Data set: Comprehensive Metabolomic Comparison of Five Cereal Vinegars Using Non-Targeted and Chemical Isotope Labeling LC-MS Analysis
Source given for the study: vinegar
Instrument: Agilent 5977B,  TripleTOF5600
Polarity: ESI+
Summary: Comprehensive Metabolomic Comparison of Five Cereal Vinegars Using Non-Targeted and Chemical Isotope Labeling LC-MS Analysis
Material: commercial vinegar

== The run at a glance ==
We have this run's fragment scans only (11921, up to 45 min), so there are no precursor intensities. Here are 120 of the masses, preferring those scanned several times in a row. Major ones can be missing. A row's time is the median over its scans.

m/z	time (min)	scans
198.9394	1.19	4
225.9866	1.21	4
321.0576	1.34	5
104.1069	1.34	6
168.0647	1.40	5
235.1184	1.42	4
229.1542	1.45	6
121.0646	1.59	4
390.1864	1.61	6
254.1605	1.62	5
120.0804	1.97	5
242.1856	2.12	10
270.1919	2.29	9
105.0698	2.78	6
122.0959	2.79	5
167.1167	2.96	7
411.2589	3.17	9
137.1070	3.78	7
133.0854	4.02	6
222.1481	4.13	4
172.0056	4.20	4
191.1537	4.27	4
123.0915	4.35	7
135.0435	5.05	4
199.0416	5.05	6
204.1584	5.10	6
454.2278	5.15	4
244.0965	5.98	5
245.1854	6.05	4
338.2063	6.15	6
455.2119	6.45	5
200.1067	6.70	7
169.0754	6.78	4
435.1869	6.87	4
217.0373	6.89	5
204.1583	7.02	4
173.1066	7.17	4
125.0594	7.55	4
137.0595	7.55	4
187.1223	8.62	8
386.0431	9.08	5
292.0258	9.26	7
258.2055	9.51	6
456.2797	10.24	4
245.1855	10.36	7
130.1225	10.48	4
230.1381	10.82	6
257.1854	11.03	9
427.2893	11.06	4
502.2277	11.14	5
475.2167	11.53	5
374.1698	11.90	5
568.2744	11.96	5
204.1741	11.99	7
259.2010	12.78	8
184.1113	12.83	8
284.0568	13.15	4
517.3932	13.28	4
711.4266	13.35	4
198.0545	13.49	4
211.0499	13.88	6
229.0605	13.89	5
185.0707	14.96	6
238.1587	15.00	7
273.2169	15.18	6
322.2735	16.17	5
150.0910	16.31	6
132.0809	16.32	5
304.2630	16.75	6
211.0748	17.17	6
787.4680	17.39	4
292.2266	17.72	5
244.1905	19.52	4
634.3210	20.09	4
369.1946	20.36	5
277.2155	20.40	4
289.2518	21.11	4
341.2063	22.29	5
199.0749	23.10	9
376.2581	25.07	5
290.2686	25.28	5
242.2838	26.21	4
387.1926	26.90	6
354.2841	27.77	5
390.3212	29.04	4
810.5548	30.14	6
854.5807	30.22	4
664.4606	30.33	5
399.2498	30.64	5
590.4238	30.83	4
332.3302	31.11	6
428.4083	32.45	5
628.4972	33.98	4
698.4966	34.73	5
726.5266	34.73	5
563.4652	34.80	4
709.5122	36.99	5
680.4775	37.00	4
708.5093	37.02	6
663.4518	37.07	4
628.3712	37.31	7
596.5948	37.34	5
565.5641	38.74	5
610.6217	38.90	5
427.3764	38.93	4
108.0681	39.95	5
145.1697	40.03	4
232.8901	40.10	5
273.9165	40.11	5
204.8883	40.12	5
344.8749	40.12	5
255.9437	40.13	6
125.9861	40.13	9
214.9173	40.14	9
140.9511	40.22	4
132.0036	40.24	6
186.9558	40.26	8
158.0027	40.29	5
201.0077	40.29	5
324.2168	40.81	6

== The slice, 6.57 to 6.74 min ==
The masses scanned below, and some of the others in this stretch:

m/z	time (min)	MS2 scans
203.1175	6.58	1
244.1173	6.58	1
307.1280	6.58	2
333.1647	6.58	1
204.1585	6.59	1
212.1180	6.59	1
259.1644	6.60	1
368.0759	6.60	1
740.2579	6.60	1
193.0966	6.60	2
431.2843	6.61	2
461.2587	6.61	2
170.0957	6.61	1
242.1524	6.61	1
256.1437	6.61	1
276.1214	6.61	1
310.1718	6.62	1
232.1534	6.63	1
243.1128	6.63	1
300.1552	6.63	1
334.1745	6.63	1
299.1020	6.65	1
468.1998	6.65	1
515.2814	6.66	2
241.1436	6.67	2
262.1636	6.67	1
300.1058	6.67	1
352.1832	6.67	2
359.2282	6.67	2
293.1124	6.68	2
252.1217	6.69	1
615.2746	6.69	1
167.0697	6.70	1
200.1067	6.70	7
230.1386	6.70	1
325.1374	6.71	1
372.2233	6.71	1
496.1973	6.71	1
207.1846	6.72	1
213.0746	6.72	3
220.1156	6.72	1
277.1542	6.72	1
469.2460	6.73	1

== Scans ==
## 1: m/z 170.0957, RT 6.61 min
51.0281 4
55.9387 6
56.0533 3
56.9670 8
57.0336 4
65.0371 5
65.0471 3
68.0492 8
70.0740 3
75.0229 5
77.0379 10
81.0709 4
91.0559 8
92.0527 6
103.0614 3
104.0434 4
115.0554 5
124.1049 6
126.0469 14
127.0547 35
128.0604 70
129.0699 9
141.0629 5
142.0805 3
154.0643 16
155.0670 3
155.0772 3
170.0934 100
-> Small ions: 129.0699 C10H9+, 127.0547 C10H7+, 115.0554 C9H7+, 81.0709 C6H9+. No confident formula. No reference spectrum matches.

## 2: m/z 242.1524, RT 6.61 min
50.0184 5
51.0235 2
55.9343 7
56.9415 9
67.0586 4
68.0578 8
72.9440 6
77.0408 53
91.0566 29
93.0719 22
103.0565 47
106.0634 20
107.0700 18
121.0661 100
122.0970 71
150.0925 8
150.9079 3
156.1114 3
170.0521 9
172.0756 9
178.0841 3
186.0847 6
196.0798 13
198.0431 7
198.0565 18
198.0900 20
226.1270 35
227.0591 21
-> The ion is C16H20NO+.

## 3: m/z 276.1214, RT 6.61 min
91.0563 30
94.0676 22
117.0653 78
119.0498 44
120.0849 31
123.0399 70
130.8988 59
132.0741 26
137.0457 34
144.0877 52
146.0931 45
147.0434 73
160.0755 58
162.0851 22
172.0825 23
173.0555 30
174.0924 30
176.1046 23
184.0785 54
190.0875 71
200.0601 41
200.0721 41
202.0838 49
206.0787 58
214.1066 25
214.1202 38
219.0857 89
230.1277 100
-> Small ions: 117.0653 C4H9N2O2+. No confident formula. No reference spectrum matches.

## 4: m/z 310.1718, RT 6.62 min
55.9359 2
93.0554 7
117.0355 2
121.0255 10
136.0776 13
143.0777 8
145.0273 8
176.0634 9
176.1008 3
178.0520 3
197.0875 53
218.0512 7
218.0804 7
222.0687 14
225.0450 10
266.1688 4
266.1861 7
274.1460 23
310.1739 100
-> The ion is C13H25N3NaO4+. Another ion of the same compound would help confirm this.

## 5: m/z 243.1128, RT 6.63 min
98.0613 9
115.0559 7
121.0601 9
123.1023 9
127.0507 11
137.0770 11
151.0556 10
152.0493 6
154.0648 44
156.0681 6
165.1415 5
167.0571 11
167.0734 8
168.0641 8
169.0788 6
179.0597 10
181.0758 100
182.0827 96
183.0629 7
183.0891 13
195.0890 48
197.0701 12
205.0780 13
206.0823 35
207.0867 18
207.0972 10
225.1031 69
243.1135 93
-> Ion formula probably C14H15N2O2+. This scan alone may not settle the call. (p = 0.62).
Annotated peaks:
  127.0507 = C5H7N2O2+ (loss of C9H8)
  152.0493 = C11H6N+ (loss of C3H9NO2)
  154.0648 = C11H8N+ (loss of C3H7NO2)
  179.0597 = C12H7N2+
  181.0758 = C12H9N2+ (loss of C2H6O2)
  182.0827 = C12H10N2+•
  197.0701 = C12H9N2O+ (loss of C2H6O)
  225.1031 = C14H13N2O+ (loss of H2O)
  243.1135 = C14H15N2O2+ (precursor)

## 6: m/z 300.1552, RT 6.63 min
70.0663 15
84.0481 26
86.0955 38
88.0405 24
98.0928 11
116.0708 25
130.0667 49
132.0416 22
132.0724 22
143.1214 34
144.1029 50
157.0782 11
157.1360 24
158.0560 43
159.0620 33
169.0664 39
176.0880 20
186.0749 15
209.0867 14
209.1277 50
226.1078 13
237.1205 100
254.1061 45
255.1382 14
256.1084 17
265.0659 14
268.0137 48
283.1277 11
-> Ion formula probably C13H22N3O5+. This spectrum alone may not be enough to confirm it.

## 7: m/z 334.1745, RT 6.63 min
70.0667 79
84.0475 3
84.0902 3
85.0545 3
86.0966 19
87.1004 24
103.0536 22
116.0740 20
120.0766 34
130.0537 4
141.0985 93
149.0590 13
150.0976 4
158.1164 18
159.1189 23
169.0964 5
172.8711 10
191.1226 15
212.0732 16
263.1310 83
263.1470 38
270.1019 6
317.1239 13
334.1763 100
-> The ion is C17H24N3O4+. This scan alone may not settle the call. Much of the strong signal is not assigned to this ion.

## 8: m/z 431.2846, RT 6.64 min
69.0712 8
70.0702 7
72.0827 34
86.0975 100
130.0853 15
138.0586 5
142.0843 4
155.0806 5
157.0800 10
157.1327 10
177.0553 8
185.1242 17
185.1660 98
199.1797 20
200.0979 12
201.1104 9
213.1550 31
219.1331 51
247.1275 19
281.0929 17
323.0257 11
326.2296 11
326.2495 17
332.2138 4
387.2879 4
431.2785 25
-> Likely formula C20H38N4O6 ([M+H]+, ion C20H39N4O6+). (p = 0.94).
Annotated peaks:
  86.0975 = C5H12N+
  155.0806 = C7H11N2O2+
  157.1327 = C8H17N2O+
  177.0553 = C10H9O3+
  185.1660 = C10H21N2O+
  199.1797 = C11H23N2O+
  219.1331 = C9H19N2O4+
  247.1275 = C10H19N2O5+ (loss of C10H20N2O)
  326.2296 = C13H32N3O6+ (loss of C7H7N)

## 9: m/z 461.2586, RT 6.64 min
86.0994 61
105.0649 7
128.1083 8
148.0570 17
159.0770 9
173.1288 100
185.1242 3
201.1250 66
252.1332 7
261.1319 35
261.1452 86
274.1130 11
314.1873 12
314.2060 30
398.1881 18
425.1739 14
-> Likely formula C20H36N4O8 ([M+H]+, ion C20H37N4O8+). (p = 0.97).
Annotated peaks:
  105.0649 = C3H9N2O2+
  159.0770 = C6H11N2O3+
  173.1288 = C8H17N2O2+
  201.1250 = C9H17N2O3+
  252.1332 = C12H18N3O3+
  261.1452 = C11H21N2O5+
  314.1873 = C18H24N3O2+
  314.2060 = C15H28N3O4+ (loss of C5H9NO4)

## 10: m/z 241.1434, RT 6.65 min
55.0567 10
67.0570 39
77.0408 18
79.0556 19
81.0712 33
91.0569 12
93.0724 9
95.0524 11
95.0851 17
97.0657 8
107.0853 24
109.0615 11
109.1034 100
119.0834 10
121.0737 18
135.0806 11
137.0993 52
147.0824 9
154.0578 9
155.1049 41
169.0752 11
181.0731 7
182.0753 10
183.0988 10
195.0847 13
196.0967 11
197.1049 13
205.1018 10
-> Ion formula probably C13H21O4+. This spectrum alone may not be enough to confirm it. Much of the strong signal is not assigned to this ion.

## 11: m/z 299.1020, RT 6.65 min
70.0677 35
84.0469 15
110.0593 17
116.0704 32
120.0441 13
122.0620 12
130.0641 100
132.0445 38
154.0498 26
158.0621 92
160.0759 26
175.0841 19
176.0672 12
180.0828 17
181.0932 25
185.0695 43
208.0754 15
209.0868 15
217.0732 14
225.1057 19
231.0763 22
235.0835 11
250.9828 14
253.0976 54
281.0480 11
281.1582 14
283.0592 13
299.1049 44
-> The ion is C16H15N2O4+. (p = 0.99).
Annotated peaks:
  110.0593 = C6H8NO+ (loss of C10H7NO3)
  120.0441 = C7H6NO+ (loss of C9H9NO3)
  130.0641 = C9H8N+ (loss of C7H7NO4)
  132.0445 = C8H6NO+ (loss of C8H9NO3)
  154.0498 = C7H8NO3+ (loss of C9H7NO)
  160.0759 = C10H10NO+ (loss of C6H5NO3)
  185.0695 = C8H11NO4+•
  208.0754 = C14H10NO+ (loss of C2H5NO3)
  217.0732 = C12H11NO3+•
  231.0763 = C12H11N2O3+ (loss of C4H4O)
  235.0835 = C12H13NO4+•
  253.0976 = C15H13N2O2+ (loss of CH2O2)
  299.1049 = C16H15N2O4+ (precursor)

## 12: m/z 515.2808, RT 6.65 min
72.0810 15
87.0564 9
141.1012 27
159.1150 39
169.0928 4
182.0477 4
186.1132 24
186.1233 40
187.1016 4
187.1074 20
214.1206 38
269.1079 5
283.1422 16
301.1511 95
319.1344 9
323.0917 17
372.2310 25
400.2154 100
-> Small ions: 87.0564 C3H7N2O+, 72.0810 C4H10N+. No confident formula. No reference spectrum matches.

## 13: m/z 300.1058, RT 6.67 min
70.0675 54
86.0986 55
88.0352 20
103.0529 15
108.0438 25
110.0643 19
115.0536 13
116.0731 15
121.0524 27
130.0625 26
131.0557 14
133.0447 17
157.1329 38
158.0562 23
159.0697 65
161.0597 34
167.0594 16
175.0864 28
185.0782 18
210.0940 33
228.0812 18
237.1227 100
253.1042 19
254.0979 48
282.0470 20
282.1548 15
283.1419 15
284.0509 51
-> Ion formula probably C16H15N2O4+. What was isolated is the M+1 isotope of that ion.

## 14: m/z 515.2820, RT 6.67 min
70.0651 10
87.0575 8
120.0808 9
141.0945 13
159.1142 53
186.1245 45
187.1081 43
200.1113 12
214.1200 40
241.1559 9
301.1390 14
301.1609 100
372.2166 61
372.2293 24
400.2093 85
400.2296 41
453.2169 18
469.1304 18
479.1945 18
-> Small ions: 120.0808 C8H10N+, 70.0651 C4H8N+. No confident formula. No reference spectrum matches.

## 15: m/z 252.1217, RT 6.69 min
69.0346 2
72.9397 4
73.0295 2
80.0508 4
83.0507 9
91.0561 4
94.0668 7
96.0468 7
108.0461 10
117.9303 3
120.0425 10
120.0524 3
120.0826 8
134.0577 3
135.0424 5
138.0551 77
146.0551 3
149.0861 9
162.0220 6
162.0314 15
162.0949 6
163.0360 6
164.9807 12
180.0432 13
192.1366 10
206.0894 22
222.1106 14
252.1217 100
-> Ion formula probably C11H19NNaO4+. Another ion of the same compound would help confirm this. (p = 0.72).
Annotated peaks:
  120.0425 = C5H7NNaO+ (loss of C6H12O3)
  135.0424 = C6H8NaO2+ (loss of C5H11NO2)
  138.0551 = C7H8NO2+
  222.1106 = C10H17NNaO3+ (loss of CH2O)
  252.1217 = C11H19NNaO4+ (precursor)

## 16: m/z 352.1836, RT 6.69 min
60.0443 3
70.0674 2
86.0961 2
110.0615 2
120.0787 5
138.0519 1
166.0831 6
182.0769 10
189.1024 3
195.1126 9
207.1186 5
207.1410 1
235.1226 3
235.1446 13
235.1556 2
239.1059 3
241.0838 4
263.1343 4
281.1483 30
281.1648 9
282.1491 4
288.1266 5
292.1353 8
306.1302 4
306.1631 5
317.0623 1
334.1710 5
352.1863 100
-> Small ions: 86.0961 C5H12N+, 60.0443 C2H6NO+. No confident formula. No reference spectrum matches.

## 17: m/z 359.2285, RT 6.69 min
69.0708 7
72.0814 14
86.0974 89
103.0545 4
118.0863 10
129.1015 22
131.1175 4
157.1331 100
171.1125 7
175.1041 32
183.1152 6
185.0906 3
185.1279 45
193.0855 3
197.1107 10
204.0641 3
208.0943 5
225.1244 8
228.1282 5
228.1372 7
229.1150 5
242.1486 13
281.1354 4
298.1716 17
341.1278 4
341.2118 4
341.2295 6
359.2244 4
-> Likely formula C16H30N4O5 ([M+H]+, ion C16H31N4O5+). (p = 0.97). Likely class: Polypeptides.
Annotated peaks:
  69.0708 = C5H9+
  72.0814 = C4H10N+
  86.0974 = C5H12N+
  118.0863 = C5H12NO2+
  129.1015 = C6H13N2O+
  131.1175 = C6H15N2O+
  157.1331 = C8H17N2O+
  171.1125 = C8H15N2O2+ (loss of C8H16N2O3)
  185.1279 = C9H17N2O2+ (loss of C7H14N2O3)
  208.0943 = C6H14N3O5+ (loss of C10H17N)
  225.1244 = C11H17N2O3+ (loss of C5H14N2O2)
  242.1486 = C11H20N3O3+ (loss of C5H11NO2)
Ranked candidates for C16H30N4O5 [M+H]+:
  0.14 CCC(C)C(NC(=O)C(C)N)C(=O)NCC(=O)NC(C(=O)O)C(C)C (in silico)
  0.05 CC(C)CC(N)C(=O)NC(C)C(=O)NCC(=O)NC(C(=O)O)C(C)C
  0.81 none of these

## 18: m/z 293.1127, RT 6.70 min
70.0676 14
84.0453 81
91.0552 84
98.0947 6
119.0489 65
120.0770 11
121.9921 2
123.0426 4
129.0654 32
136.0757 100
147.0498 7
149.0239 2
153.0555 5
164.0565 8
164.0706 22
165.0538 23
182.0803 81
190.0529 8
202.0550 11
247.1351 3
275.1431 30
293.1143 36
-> The ion is C14H17N2O5+. (p = 0.98). Likely class: Carboxylic acids and derivatives.
Annotated peaks:
  84.0453 = C4H6NO+
  91.0552 = C7H7+
  119.0489 = C8H7O+ (loss of C6H10N2O4)
  129.0654 = C5H9N2O2+ (loss of C9H8O3)
  136.0757 = C8H10NO+ (loss of C6H7NO4)
  153.0555 = C8H9O3+ (loss of C6H8N2O2)
  164.0565 = C5H10NO5+ (loss of C9H7N)
  164.0706 = C9H10NO2+ (loss of C5H7NO3)
  165.0538 = C9H9O3+ (loss of C5H8N2O2)
  182.0803 = C9H12NO3+ (loss of C5H5NO2)
  293.1143 = C14H17N2O5+ (precursor)

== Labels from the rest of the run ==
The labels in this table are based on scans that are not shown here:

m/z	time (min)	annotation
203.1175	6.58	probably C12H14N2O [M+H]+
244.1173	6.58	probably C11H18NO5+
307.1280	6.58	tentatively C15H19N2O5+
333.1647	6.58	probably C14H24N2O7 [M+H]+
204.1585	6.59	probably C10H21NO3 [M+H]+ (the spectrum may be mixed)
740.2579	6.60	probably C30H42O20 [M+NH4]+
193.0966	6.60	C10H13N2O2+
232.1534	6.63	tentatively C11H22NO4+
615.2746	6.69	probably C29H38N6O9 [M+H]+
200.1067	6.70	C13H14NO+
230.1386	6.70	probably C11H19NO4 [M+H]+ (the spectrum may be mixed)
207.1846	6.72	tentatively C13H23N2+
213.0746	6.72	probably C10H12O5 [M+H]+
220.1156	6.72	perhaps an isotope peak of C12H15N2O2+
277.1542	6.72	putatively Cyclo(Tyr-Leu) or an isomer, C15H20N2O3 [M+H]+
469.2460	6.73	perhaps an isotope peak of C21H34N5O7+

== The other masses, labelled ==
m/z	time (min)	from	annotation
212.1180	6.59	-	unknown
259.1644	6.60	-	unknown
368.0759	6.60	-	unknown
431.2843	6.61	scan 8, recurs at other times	probably C20H38N4O6 [M+H]+ (perhaps background, or a peak's tail)
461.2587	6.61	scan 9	probably C20H36N4O8 [M+H]+
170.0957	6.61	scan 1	unknown
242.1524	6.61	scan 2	probably C16H20NO+
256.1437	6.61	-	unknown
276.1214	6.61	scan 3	unknown
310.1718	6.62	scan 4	probably C13H25N3NaO4+
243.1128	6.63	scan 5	tentatively C14H15N2O2+
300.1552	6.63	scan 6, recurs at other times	tentatively C13H22N3O5+ (perhaps background, or a peak's tail)
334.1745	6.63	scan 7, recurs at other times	probably C17H24N3O4+ (the spectrum may be mixed) (perhaps background, or a peak's tail)
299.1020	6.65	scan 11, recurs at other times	C16H15N2O4+ (perhaps background, or a peak's tail)
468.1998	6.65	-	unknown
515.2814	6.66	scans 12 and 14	unknown
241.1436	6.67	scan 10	tentatively C13H21O4+ (the spectrum may be mixed)
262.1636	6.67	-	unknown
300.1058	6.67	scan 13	perhaps an isotope peak of C16H15N2O4+
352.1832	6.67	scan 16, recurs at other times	unknown (perhaps background, or a peak's tail)
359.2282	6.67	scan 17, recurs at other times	probably C16H30N4O5 [M+H]+ (perhaps background, or a peak's tail)
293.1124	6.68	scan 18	C14H17N2O5+
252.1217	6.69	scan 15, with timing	probably [M+Na]+ of the molecule that gives 230.1386 (C11H19NO4)
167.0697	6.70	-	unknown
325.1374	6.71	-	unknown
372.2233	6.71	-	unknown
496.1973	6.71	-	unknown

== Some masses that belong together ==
- At 6.70 min, 2 masses probably come from one molecule, C11H19NO4: 230.1386 [M+H]+ and 252.1217 [M+Na]+.